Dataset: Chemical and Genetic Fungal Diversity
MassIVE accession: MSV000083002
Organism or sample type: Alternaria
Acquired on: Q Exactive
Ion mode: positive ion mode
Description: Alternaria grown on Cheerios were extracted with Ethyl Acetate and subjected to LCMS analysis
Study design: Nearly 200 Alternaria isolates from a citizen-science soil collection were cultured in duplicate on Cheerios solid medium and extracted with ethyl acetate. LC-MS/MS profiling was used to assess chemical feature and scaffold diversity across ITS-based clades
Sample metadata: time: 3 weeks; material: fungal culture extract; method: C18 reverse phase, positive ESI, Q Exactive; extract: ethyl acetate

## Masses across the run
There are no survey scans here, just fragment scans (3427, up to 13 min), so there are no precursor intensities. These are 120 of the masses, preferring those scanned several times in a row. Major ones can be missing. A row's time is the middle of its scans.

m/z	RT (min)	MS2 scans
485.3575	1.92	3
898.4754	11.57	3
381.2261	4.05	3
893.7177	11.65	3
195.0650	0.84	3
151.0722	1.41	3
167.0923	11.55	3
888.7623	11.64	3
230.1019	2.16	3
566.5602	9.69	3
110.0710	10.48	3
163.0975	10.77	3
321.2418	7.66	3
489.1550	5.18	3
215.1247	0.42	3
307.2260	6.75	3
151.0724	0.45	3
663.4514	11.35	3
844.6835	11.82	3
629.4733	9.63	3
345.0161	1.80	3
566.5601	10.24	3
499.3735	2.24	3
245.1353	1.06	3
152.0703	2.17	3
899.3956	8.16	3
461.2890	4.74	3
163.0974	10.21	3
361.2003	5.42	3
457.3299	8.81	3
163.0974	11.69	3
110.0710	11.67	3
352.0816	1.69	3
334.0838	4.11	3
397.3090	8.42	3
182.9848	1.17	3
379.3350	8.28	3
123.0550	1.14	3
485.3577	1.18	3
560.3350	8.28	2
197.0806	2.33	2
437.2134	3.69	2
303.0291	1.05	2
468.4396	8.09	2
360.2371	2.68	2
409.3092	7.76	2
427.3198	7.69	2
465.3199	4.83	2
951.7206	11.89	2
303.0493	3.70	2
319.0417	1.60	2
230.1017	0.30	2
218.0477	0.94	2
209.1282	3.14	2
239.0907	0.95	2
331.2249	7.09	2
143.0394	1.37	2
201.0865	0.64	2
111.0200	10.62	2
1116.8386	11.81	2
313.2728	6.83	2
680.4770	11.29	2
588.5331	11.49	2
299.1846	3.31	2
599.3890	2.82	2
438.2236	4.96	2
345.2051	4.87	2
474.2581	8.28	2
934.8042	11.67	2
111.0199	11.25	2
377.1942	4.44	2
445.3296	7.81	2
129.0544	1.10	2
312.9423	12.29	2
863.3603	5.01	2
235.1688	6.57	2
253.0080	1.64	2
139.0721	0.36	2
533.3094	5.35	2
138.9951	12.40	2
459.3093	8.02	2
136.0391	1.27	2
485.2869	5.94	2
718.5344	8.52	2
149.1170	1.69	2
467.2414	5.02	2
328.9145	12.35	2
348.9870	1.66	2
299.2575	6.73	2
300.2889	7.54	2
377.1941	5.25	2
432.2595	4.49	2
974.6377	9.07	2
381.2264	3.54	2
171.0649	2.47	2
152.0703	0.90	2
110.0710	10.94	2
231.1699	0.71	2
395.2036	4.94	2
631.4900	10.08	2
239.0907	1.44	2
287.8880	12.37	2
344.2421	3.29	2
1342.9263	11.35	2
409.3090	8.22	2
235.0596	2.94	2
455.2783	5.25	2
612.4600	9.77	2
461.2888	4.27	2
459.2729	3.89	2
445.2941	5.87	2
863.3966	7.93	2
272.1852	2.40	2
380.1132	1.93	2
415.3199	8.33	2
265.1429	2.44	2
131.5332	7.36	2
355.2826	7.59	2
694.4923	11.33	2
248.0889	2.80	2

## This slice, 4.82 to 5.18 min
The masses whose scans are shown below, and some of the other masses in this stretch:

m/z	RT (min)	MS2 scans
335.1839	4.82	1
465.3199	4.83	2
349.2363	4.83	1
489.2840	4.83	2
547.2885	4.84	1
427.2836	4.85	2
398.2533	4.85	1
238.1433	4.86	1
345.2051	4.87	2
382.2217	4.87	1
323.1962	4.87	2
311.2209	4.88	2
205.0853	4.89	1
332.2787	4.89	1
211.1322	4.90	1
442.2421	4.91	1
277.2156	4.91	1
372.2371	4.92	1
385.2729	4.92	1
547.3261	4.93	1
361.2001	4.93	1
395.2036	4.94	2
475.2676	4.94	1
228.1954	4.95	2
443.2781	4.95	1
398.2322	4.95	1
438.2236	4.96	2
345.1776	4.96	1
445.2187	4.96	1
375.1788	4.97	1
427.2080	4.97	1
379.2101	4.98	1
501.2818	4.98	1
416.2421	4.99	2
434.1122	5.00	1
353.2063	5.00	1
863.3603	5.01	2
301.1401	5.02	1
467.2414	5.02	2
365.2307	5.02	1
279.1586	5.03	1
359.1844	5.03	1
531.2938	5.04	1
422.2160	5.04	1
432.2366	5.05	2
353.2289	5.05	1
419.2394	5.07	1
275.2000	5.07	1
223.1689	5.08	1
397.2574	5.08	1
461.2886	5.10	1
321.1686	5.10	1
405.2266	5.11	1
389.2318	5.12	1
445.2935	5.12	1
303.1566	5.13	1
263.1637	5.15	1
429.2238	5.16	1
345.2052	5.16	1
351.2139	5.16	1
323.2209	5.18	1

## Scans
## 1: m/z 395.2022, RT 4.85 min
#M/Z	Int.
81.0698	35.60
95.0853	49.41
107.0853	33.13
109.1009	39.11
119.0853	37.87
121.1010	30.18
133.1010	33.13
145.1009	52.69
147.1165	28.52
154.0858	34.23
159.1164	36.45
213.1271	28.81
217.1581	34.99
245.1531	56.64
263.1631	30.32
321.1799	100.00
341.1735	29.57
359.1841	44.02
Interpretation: Tentative composition C19H32NaO7+. Another ion of the same compound would help confirm this.
Fragment ions: 81.0698: C6H9+; 95.0853: C7H11+; 107.0853: C8H11+; 109.1009: C8H13+; 119.0853: C9H11+; 133.1010: C10H13+; 145.1009: C11H13+; 147.1165: C11H15+; 159.1164: C12H15+; 213.1271: C15H17O+; 217.1581: C15H21O+; 245.1531: C16H21O2+; 263.1631: C16H23O3+

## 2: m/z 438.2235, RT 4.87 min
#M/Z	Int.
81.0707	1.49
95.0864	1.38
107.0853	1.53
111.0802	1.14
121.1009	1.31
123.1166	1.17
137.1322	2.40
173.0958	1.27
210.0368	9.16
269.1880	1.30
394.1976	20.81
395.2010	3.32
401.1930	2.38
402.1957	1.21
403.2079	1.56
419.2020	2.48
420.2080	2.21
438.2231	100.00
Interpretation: Ion C24H33NNaO5+, likely [M+Na]+ of C24H33NO5; structure open.
Fragment ions: 81.0707: C6H9+; 107.0853: C8H11+; 111.0802: C7H11O+; 123.1166: C9H15+; 137.1322: C10H17+; 173.0958: C12H13O+; 210.0368: C7H9NNaO5+; 269.1880: C17H26NaO+ loss of C7H7NO4; 394.1976: C22H29NNaO4+ loss of C2H4O; 438.2231: C24H33NNaO5+ (precursor)

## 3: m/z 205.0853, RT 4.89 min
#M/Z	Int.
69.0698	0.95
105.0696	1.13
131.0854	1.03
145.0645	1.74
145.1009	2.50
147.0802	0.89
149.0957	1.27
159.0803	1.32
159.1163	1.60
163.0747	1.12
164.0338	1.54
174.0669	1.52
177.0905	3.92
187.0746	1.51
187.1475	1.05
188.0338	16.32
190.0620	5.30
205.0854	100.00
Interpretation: Ion formula C12H13O3+; adduct and structure open. A better scan would help confirm this.

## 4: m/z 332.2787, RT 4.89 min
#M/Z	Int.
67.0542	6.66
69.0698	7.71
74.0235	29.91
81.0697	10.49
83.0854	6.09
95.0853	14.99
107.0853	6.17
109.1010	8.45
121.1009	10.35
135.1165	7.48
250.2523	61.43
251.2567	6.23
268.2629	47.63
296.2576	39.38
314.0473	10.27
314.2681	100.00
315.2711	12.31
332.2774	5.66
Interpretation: Ion C18H38NO4+, likely [M+H]+ of C18H37NO4; structure open. Likely class: Fatty Acyls.
Chance of each structure for C18H37NO4 [M+H]+: 0.10 Simplifungin, CCCCCCC(O)CCCCCCCCC(O)C(N)C(=O)O; 0.03 CCCCCCCCCCCCCC(O)CC(O)C(N)C(=O)O (in silico); 0.87 other
Fragment ions: 67.0542: C5H7+; 69.0698: C5H9+; 74.0235: C2H4NO2+; 81.0697: C6H9+; 83.0854: C6H11+; 95.0853: C7H11+; 107.0853: C8H11+; 109.1010: C8H13+; 135.1165: C10H15+; 250.2523: C17H32N+; 268.2629: C17H34NO+ loss of CH2O2 + H2O; 296.2576: C18H34NO2+ loss of 2 H2O; 314.2681: C18H36NO3+ loss of H2O; 332.2774: C18H38NO4+ (precursor)

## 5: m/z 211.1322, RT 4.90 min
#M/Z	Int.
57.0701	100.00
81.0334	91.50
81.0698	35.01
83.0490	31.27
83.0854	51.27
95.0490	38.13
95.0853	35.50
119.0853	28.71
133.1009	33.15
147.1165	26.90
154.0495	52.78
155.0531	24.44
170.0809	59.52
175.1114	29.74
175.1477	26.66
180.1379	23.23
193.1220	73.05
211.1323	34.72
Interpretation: Ion formula C12H19O3+; adduct and structure open.
Fragment ions: 57.0701: C4H9+ loss of C8H10O3; 81.0334: C5H5O+ loss of C7H14O2; 81.0698: C6H9+ loss of C6H10O3; 83.0490: C5H7O+ loss of C7H12O2; 83.0854: C6H11+ loss of C6H8O3; 95.0490: C6H7O+ loss of C6H12O2; 95.0853: C7H11+ loss of C5H8O3; 119.0853: C9H11+ loss of C3H8O3; 133.1009: C10H13+ loss of C2H6O3; 147.1165: C11H15+ loss of CH2O2 + H2O; 175.1114: C12H15O+ loss of 2 H2O; 193.1220: C12H17O2+ loss of H2O; 211.1323: C12H19O3+ (precursor)

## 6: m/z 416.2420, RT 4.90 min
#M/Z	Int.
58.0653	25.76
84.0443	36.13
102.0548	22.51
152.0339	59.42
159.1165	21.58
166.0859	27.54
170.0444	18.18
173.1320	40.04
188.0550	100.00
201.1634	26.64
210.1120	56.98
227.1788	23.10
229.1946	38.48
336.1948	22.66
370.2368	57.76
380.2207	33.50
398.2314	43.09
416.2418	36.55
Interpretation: Elutes with scan 2, and the two masses fit one molecule, C24H33NO5, as [M+Na]+ there and [M+H]+ here. The ion is then C24H34NO5+.
Fragment ions: 58.0653: C3H8N+; 84.0443: C4H6NO+; 102.0548: C4H8NO2+; 152.0339: C7H6NO3+; 159.1165: C12H15+; 166.0859: C9H12NO2+; 170.0444: C7H8NO4+; 173.1320: C13H17+; 188.0550: C7H10NO5+; 201.1634: C15H21+; 210.1120: C11H16NO3+; 227.1788: C17H23+ loss of C7H11NO5; 229.1946: C17H25+ loss of C7H9NO5; 336.1948: C22H26NO2+; 370.2368: C23H32NO3+ loss of CH2O2; 380.2207: C24H30NO3+ loss of 2 H2O; 398.2314: C24H32NO4+ loss of H2O; 416.2418: C24H34NO5+ (precursor)

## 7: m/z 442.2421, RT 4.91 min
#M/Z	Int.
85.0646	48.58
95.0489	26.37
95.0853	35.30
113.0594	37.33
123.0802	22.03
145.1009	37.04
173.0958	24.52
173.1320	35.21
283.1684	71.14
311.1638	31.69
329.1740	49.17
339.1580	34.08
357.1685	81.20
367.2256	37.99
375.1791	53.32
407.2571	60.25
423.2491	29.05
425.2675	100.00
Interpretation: Ion C22H36NO8+, likely [M+NH4]+ of C22H32O8; structure open.
Chance of each structure for C22H32O8 [M+NH4]+: 0.21 Phoxalone, COC1C(O)C(O)C2OC1(O)CCC(=O)OC(c1ccccc1)C(O)C(C)CC2C; 0.79 other
Fragment ions: 85.0646: C5H9O+; 95.0489: C6H7O+; 95.0853: C7H11+; 113.0594: C6H9O2+; 123.0802: C8H11O+; 145.1009: C11H13+; 173.0958: C12H13O+; 173.1320: C13H17+; 283.1684: C19H23O2+; 311.1638: C20H23O3+; 329.1740: C20H25O4+; 339.1580: C21H23O4+; 357.1685: C21H25O5+; 375.1791: C21H27O6+

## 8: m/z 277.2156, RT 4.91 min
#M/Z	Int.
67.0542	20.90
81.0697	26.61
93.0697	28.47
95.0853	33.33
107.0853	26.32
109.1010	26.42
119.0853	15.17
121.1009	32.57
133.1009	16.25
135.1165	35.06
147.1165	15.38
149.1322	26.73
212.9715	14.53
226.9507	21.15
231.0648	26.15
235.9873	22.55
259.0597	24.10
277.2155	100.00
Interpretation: Ion formula C18H29O2+; adduct and structure open.
Fragment ions: 67.0542: C5H7+; 81.0697: C6H9+ loss of C12H20O2; 93.0697: C7H9+ loss of C11H20O2; 95.0853: C7H11+ loss of C11H18O2; 107.0853: C8H11+ loss of C10H18O2; 109.1010: C8H13+ loss of C10H16O2; 119.0853: C9H11+ loss of C9H18O2; 133.1009: C10H13+ loss of C8H16O2; 135.1165: C10H15+ loss of C8H14O2; 147.1165: C11H15+ loss of C7H14O2; 149.1322: C11H17+ loss of C7H12O2; 277.2155: C18H29O2+ (precursor)

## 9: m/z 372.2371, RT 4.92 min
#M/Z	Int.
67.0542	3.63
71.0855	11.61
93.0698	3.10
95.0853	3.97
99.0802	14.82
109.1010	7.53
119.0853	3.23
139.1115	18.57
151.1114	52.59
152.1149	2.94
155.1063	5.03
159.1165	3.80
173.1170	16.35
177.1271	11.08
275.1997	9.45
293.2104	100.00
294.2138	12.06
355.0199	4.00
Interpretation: Ion formula C19H34NO6+; adduct and structure open. Another ion of the same compound would help confirm this.
Fragment ions: 71.0855: C5H11+; 99.0802: C6H11O+; 109.1010: C8H13+; 139.1115: C9H15O+; 151.1114: C10H15O+; 155.1063: C9H15O2+; 173.1170: C9H17O3+ loss of C10H17NO3; 177.1271: C12H17O+ loss of C7H17NO5; 275.1997: C18H27O2+; 293.2104: C18H29O3+ loss of CH5NO3

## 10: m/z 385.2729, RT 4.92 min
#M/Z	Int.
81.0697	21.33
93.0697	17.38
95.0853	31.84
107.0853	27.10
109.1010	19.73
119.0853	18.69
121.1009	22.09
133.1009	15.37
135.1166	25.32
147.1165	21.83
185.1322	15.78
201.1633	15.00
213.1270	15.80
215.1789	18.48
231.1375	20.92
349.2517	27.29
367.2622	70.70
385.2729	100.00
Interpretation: Ion formula C25H37O3+; adduct and structure open.
Fragment ions: 81.0697: C6H9+; 93.0697: C7H9+; 95.0853: C7H11+; 107.0853: C8H11+; 109.1010: C8H13+; 119.0853: C9H11+; 133.1009: C10H13+; 135.1166: C10H15+; 147.1165: C11H15+; 185.1322: C14H17+; 201.1633: C15H21+ loss of C10H16O3; 213.1270: C15H17O+ loss of C10H20O2; 215.1789: C16H23+ loss of C9H14O3; 231.1375: C15H19O2+ loss of C10H18O; 349.2517: C25H33O+ loss of 2 H2O; 367.2622: C25H35O2+ loss of H2O; 385.2729: C25H37O3+ (precursor)

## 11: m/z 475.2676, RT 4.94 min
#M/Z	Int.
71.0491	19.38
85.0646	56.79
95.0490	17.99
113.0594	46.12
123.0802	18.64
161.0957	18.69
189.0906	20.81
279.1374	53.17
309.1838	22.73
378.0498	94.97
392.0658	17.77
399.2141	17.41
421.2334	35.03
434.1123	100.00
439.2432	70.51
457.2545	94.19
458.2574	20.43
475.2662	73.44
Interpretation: Ion C27H39O7+, likely [M+H]+ of C27H38O7; structure open.

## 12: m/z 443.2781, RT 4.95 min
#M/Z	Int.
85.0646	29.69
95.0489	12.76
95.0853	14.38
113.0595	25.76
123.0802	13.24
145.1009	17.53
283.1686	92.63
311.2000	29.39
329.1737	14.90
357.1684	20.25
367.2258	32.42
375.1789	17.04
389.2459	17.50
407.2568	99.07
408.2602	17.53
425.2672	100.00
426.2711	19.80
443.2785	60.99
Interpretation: Ion formula C27H39O5+; adduct and structure open.
Fragment ions: 85.0646: C5H9O+; 95.0489: C6H7O+; 95.0853: C7H11+; 113.0595: C6H9O2+; 123.0802: C8H11O+; 145.1009: C11H13+; 283.1686: C19H23O2+ loss of C8H16O3; 311.2000: C21H27O2+ loss of C6H12O3; 329.1737: C20H25O4+ loss of C7H14O; 357.1684: C21H25O5+ loss of C6H14; 367.2258: C24H31O3+ loss of C3H8O2; 389.2459: C27H33O2+ loss of 3 H2O; 407.2568: C27H35O3+ loss of 2 H2O; 425.2672: C27H37O4+ loss of H2O; 443.2785: C27H39O5+ (precursor)

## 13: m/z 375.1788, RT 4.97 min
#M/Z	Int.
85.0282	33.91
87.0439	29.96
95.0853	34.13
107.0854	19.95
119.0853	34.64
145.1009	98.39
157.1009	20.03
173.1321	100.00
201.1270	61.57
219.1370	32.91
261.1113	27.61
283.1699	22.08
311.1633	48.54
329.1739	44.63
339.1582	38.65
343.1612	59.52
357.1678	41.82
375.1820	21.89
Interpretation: Ion formula C21H27O6+; adduct and structure open.
Fragment ions: 85.0282: C4H5O2+; 87.0439: C4H7O2+; 95.0853: C7H11+; 107.0854: C8H11+; 119.0853: C9H11+; 145.1009: C11H13+; 157.1009: C12H13+; 173.1321: C13H17+; 201.1270: C14H17O+ loss of C7H10O5; 219.1370: C14H19O2+ loss of C7H8O4; 261.1113: C15H17O4+ loss of C6H10O2; 311.1633: C20H23O3+ loss of CH2O2 + H2O; 329.1739: C20H25O4+ loss of CH2O2; 339.1582: C21H23O4+ loss of 2 H2O; 357.1678: C21H25O5+ loss of H2O; 375.1820: C21H27O6+ (precursor)

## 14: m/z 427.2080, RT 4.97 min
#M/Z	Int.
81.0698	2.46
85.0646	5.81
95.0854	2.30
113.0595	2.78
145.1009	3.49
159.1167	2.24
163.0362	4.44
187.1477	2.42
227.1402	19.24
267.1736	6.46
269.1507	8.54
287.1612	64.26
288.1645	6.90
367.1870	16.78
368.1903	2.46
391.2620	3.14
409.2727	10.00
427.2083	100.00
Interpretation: Ion C23H32NaO6+, likely [M+Na]+ of C23H32O6; structure open.
Fragment ions: 85.0646: C5H9O+; 113.0595: C6H9O2+; 145.1009: C11H13+; 163.0362: C7H8NaO3+; 227.1402: C14H20NaO+; 267.1736: C19H23O+ loss of C4H9NaO5; 269.1507: C16H22NaO2+ loss of C7H10O4; 287.1612: C16H24NaO3+ loss of C7H8O3; 367.1870: C21H28NaO4+ loss of C2H4O2; 427.2083: C23H32NaO6+ (precursor)

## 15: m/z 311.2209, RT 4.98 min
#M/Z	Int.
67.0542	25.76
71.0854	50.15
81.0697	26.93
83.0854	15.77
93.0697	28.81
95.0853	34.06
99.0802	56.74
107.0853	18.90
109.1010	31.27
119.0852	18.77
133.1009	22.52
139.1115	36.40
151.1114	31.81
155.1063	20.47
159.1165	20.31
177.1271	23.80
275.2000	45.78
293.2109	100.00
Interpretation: Ion formula C18H31O4+; adduct and structure open.
Fragment ions: 67.0542: C5H7+; 71.0854: C5H11+; 81.0697: C6H9+; 83.0854: C6H11+; 93.0697: C7H9+; 95.0853: C7H11+; 99.0802: C6H11O+; 107.0853: C8H11+; 109.1010: C8H13+; 119.0852: C9H11+ loss of C9H20O4; 133.1009: C10H13+ loss of C8H18O4; 139.1115: C9H15O+ loss of C9H16O3; 151.1114: C10H15O+ loss of C8H16O3; 155.1063: C9H15O2+ loss of C9H16O2; 159.1165: C12H15+; 177.1271: C12H17O+ loss of C6H14O3; 275.2000: C18H27O2+ loss of 2 H2O; 293.2109: C18H29O3+ loss of H2O

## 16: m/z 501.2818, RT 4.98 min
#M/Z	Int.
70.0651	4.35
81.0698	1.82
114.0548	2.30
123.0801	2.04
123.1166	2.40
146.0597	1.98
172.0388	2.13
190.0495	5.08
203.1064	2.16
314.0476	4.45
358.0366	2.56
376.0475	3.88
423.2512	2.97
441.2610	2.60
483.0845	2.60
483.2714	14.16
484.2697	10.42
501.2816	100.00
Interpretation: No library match. Formula: undetermined. Precursor loses H2O to 483.2714, C2H4O2 to 441.2610. Low-mass fragments fit 123.1166 C9H15+, 123.0801 C8H11O+, 114.0548 C5H8NO2+, 81.0698 C6H9+, 70.0651 C4H8N+.

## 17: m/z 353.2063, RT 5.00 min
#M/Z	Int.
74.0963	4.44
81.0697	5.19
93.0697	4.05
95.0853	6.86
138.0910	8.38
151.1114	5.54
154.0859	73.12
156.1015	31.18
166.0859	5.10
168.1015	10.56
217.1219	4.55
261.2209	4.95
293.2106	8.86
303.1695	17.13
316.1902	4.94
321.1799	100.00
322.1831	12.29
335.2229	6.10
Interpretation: Tentative composition C18H29N2O5+.
Fragment ions: 74.0963: C4H12N+; 81.0697: C6H9+; 93.0697: C7H9+; 95.0853: C7H11+; 138.0910: C8H12NO+; 151.1114: C10H15O+; 154.0859: C8H12NO2+ loss of C10H17NO3; 156.1015: C8H14NO2+ loss of C10H15NO3; 166.0859: C9H12NO2+ loss of C9H17NO3; 168.1015: C9H14NO2+ loss of C9H15NO3; 217.1219: C14H17O2+ loss of C4H12N2O3; 303.1695: C17H23N2O3+; 321.1799: C17H25N2O4+ loss of CH4O

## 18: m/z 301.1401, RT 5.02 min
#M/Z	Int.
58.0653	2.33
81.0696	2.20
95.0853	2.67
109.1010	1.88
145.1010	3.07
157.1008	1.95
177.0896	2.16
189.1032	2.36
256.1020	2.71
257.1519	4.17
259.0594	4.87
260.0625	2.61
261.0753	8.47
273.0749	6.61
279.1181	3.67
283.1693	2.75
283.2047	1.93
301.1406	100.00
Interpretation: Tentative composition C16H22NaO4+.

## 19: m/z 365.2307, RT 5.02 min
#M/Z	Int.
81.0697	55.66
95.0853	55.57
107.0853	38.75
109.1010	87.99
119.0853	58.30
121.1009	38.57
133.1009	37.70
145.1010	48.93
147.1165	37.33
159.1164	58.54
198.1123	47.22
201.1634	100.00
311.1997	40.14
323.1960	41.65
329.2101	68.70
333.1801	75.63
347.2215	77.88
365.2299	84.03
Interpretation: Ion formula C21H33O5+; adduct and structure open. Likely class: Prenol lipids.
Fragment ions: 81.0697: C6H9+; 95.0853: C7H11+; 107.0853: C8H11+; 109.1010: C8H13+; 119.0853: C9H11+; 133.1009: C10H13+; 145.1010: C11H13+; 147.1165: C11H15+; 159.1164: C12H15+; 201.1634: C15H21+ loss of C6H12O5; 311.1997: C21H27O2+ loss of 3 H2O; 329.2101: C21H29O3+ loss of 2 H2O; 347.2215: C21H31O4+ loss of H2O; 365.2299: C21H33O5+ (precursor)

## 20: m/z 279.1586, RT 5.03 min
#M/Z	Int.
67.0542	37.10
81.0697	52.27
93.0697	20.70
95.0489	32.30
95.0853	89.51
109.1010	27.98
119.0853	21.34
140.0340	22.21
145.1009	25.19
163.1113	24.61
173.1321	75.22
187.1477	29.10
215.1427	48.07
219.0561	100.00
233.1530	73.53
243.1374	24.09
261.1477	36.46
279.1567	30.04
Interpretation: Ion C16H23O4+, likely [M+H]+ of C16H22O4; structure open.
Fragment ions: 67.0542: C5H7+; 81.0697: C6H9+ loss of C10H14O4; 93.0697: C7H9+ loss of C9H14O4; 95.0489: C6H7O+ loss of C10H16O3; 95.0853: C7H11+ loss of C9H12O4; 109.1010: C8H13+ loss of C8H10O4; 119.0853: C9H11+ loss of C7H12O4; 145.1009: C11H13+ loss of C5H10O4; 163.1113: C11H15O+ loss of C5H8O3; 173.1321: C13H17+ loss of C3H6O4; 187.1477: C14H19+ loss of C2H4O4; 215.1427: C15H19O+ loss of CH2O2 + H2O; 233.1530: C15H21O2+ loss of CH2O2; 243.1374: C16H19O2+ loss of 2 H2O; 261.1477: C16H21O3+ loss of H2O; 279.1567: C16H23O4+ (precursor)

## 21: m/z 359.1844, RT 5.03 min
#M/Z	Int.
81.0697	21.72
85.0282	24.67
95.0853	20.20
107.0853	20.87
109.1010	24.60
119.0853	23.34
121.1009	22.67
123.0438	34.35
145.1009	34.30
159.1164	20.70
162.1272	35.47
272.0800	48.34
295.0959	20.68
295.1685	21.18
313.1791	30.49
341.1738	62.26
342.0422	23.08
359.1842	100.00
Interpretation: Ion formula C21H27O5+; adduct and structure open.
Chance of each structure for C21H26O5 [M+H]+: 0.06 CC(C=O)=CCCC(C)=CCCC(=CCc1cc(O)ccc1O)C(=O)O; 0.04 CC(C=O)=CCCC(C)C1=CCC2(C)OC3=C(CC12)C(=O)C(=O)CC3O (in silico); 0.90 other
Fragment ions: 81.0697: C6H9+; 85.0282: C4H5O2+; 95.0853: C7H11+; 107.0853: C8H11+; 109.1010: C8H13+; 119.0853: C9H11+; 123.0438: C7H7O2+; 145.1009: C11H13+; 159.1164: C12H15+; 295.1685: C20H23O2+ loss of CH2O2 + H2O; 313.1791: C20H25O3+ loss of CH2O2; 341.1738: C21H25O4+ loss of H2O; 359.1842: C21H27O5+ (precursor)

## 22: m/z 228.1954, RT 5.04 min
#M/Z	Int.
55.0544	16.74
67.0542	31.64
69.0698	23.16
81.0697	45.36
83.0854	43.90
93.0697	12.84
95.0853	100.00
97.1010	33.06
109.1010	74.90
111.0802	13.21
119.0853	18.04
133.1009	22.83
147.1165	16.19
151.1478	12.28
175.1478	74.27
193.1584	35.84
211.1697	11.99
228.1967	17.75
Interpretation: Ion formula C13H26NO2+; adduct and structure open. Likely class: Fatty Acyls.
Fragment ions: 55.0544: C4H7+ loss of C9H19NO2; 67.0542: C5H7+ loss of C8H19NO2; 69.0698: C5H9+ loss of C8H17NO2; 81.0697: C6H9+ loss of C7H17NO2; 83.0854: C6H11+ loss of C7H15NO2; 93.0697: C7H9+; 95.0853: C7H11+ loss of C6H15NO2; 97.1010: C7H13+ loss of C6H13NO2; 109.1010: C8H13+ loss of C5H13NO2; 111.0802: C7H11O+ loss of C6H15NO; 119.0853: C9H11+; 133.1009: C10H13+; 147.1165: C11H15+; 151.1478: C11H19+ loss of C2H7NO2; 175.1478: C13H19+ loss of 2 H2O + NH3; 193.1584: C13H21O+ loss of H2O + NH3; 211.1697: C13H23O2+ loss of NH3; 228.1967: C13H26NO2+ (precursor)

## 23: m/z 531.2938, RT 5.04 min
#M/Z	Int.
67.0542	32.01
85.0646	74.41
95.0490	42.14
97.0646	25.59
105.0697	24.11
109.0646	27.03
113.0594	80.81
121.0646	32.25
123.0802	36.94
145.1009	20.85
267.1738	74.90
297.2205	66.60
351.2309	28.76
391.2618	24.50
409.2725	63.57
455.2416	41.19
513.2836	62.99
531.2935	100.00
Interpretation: Ion formula C30H43O8+; adduct and structure open.
Fragment ions: 67.0542: C5H7+; 85.0646: C5H9O+; 95.0490: C6H7O+; 97.0646: C6H9O+; 105.0697: C8H9+; 109.0646: C7H9O+; 113.0594: C6H9O2+; 121.0646: C8H9O+; 123.0802: C8H11O+; 145.1009: C11H13+; 267.1738: C19H23O+; 297.2205: C21H29O+; 351.2309: C24H31O2+ loss of C6H12O6; 391.2618: C27H35O2+ loss of C3H8O6; 409.2725: C27H37O3+ loss of C3H6O5; 455.2416: C27H35O6+ loss of C3H8O2; 513.2836: C30H41O7+ loss of H2O; 531.2935: C30H43O8+ (precursor)

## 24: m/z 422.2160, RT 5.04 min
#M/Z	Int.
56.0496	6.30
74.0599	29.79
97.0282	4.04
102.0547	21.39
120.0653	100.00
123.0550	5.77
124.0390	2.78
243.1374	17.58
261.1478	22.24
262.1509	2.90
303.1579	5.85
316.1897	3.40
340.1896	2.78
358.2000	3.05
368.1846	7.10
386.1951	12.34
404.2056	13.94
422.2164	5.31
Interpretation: Ion C22H32NO7+, likely [M+H]+ of C22H31NO7; structure open. Likely class: Carboxylic acids and derivatives.
Fragment ions: 56.0496: C3H6N+; 74.0599: C3H8NO+; 97.0282: C5H5O2+; 102.0547: C4H8NO2+; 120.0653: C4H10NO3+; 243.1374: C16H19O2+ loss of C6H13NO5; 261.1478: C16H21O3+ loss of C6H11NO4; 303.1579: C18H23O4+ loss of C4H9NO3; 368.1846: C22H26NO4+ loss of 3 H2O; 386.1951: C22H28NO5+ loss of 2 H2O; 404.2056: C22H30NO6+ loss of H2O; 422.2164: C22H32NO7+ (precursor)

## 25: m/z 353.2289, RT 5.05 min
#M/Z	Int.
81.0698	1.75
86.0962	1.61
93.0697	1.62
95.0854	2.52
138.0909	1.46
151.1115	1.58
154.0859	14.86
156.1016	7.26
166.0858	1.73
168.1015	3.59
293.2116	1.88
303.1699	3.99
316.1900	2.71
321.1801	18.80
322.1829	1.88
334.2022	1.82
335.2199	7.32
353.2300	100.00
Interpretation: Ion C18H34NaO5+, likely [M+Na]+ of C18H34O5; structure open.

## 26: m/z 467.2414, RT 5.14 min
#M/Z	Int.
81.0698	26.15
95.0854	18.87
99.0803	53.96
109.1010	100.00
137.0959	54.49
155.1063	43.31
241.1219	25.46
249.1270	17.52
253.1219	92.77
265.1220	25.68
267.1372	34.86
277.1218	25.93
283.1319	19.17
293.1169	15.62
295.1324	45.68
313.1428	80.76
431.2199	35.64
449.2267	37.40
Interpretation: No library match. Tentative formulas, best first: C28H35O6+, score 0.89. If C28H35O6+: assigned ions: 431.2199 C28H31O4+, 313.1428 C19H21O4+, 295.1324 C19H19O3+, 293.1169 C19H17O3+, 283.1319 C18H19O3+, 277.1218 C19H17O2+, 267.1372 C18H19O2+, 265.1220 C18H17O2+, 253.1219 C17H17O2+, 249.1270 C18H17O+, 241.1219 C16H17O2+, 155.1063 C9H15O2+, 137.0959 C9H13O+, 109.1010 C8H13+, 99.0803 C6H11O+, 95.0854 C7H11+, 81.0698 C6H9+. Precursor loses 2 H2O to 431.2199.

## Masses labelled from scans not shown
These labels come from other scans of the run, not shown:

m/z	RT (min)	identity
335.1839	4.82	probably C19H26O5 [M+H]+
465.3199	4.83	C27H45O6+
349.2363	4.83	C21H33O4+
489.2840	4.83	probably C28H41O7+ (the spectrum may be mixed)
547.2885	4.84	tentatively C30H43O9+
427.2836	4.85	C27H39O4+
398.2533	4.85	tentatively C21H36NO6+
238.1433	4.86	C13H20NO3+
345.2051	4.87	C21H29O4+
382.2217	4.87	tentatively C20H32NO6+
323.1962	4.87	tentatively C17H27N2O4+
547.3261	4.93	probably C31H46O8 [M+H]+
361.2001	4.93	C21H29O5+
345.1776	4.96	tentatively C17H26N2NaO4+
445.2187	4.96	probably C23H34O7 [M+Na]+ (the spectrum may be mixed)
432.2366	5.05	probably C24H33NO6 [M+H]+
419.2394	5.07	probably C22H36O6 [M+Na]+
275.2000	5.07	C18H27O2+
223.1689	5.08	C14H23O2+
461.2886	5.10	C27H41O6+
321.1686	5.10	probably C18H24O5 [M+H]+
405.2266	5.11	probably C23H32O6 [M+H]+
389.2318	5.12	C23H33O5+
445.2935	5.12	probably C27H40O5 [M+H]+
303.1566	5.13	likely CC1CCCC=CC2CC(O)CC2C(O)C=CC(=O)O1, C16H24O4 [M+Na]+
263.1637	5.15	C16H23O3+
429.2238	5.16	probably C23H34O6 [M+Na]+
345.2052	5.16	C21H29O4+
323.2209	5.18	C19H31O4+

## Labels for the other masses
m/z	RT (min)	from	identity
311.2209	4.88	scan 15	C18H31O4+
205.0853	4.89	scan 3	probably C12H13O3+
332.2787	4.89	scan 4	probably C18H37NO4 [M+H]+
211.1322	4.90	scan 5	C12H19O3+
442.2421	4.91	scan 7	probably C22H32O8 [M+NH4]+
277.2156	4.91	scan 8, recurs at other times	C18H29O2+ (perhaps background, or a peak's tail)
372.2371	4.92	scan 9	probably C19H34NO6+
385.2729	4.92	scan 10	C25H37O3+
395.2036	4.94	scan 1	tentatively C19H32NaO7+
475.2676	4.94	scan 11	probably C27H38O7 [M+H]+
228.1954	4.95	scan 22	C13H26NO2+
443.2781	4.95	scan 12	C27H39O5+
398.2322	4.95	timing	probably [M+H-H2O]+ of the molecule that gives 416.2421 (C24H33NO5)
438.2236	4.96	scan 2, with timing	probably [M+Na]+ of the molecule that gives 416.2421 (C24H33NO5)
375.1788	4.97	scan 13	C21H27O6+
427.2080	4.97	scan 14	probably C23H32O6 [M+Na]+
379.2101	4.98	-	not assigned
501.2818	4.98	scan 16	not assigned
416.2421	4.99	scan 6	probably C24H33NO5 [M+H]+
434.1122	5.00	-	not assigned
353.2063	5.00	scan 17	tentatively C18H29N2O5+
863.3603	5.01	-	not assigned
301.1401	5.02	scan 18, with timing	probably [M+Na]+ of the molecule that gives 279.1586 (C16H22O4)
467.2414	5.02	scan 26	not assigned
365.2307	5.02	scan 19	C21H33O5+
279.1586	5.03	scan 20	probably C16H22O4 [M+H]+
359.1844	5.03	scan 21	C21H27O5+
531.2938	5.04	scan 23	C30H43O8+
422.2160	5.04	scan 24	probably C22H31NO7 [M+H]+
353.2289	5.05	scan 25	probably C18H34O5 [M+Na]+
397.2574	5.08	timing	probably [M+H]+ of the molecule that gives 419.2394 (C22H36O6)
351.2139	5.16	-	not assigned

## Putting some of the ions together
- At 4.99 min, 3 masses probably come from one molecule, C24H33NO5: 416.2421 [M+H]+, 438.2236 [M+Na]+ and 398.2322 [M+H-H2O]+.
- At 5.03 min, 2 masses probably come from one molecule, C16H22O4: 279.1586 [M+H]+ and 301.1401 [M+Na]+.
- At 5.07 min, 2 masses probably come from one molecule, C22H36O6: 419.2394 [M+Na]+ and 397.2574 [M+H]+.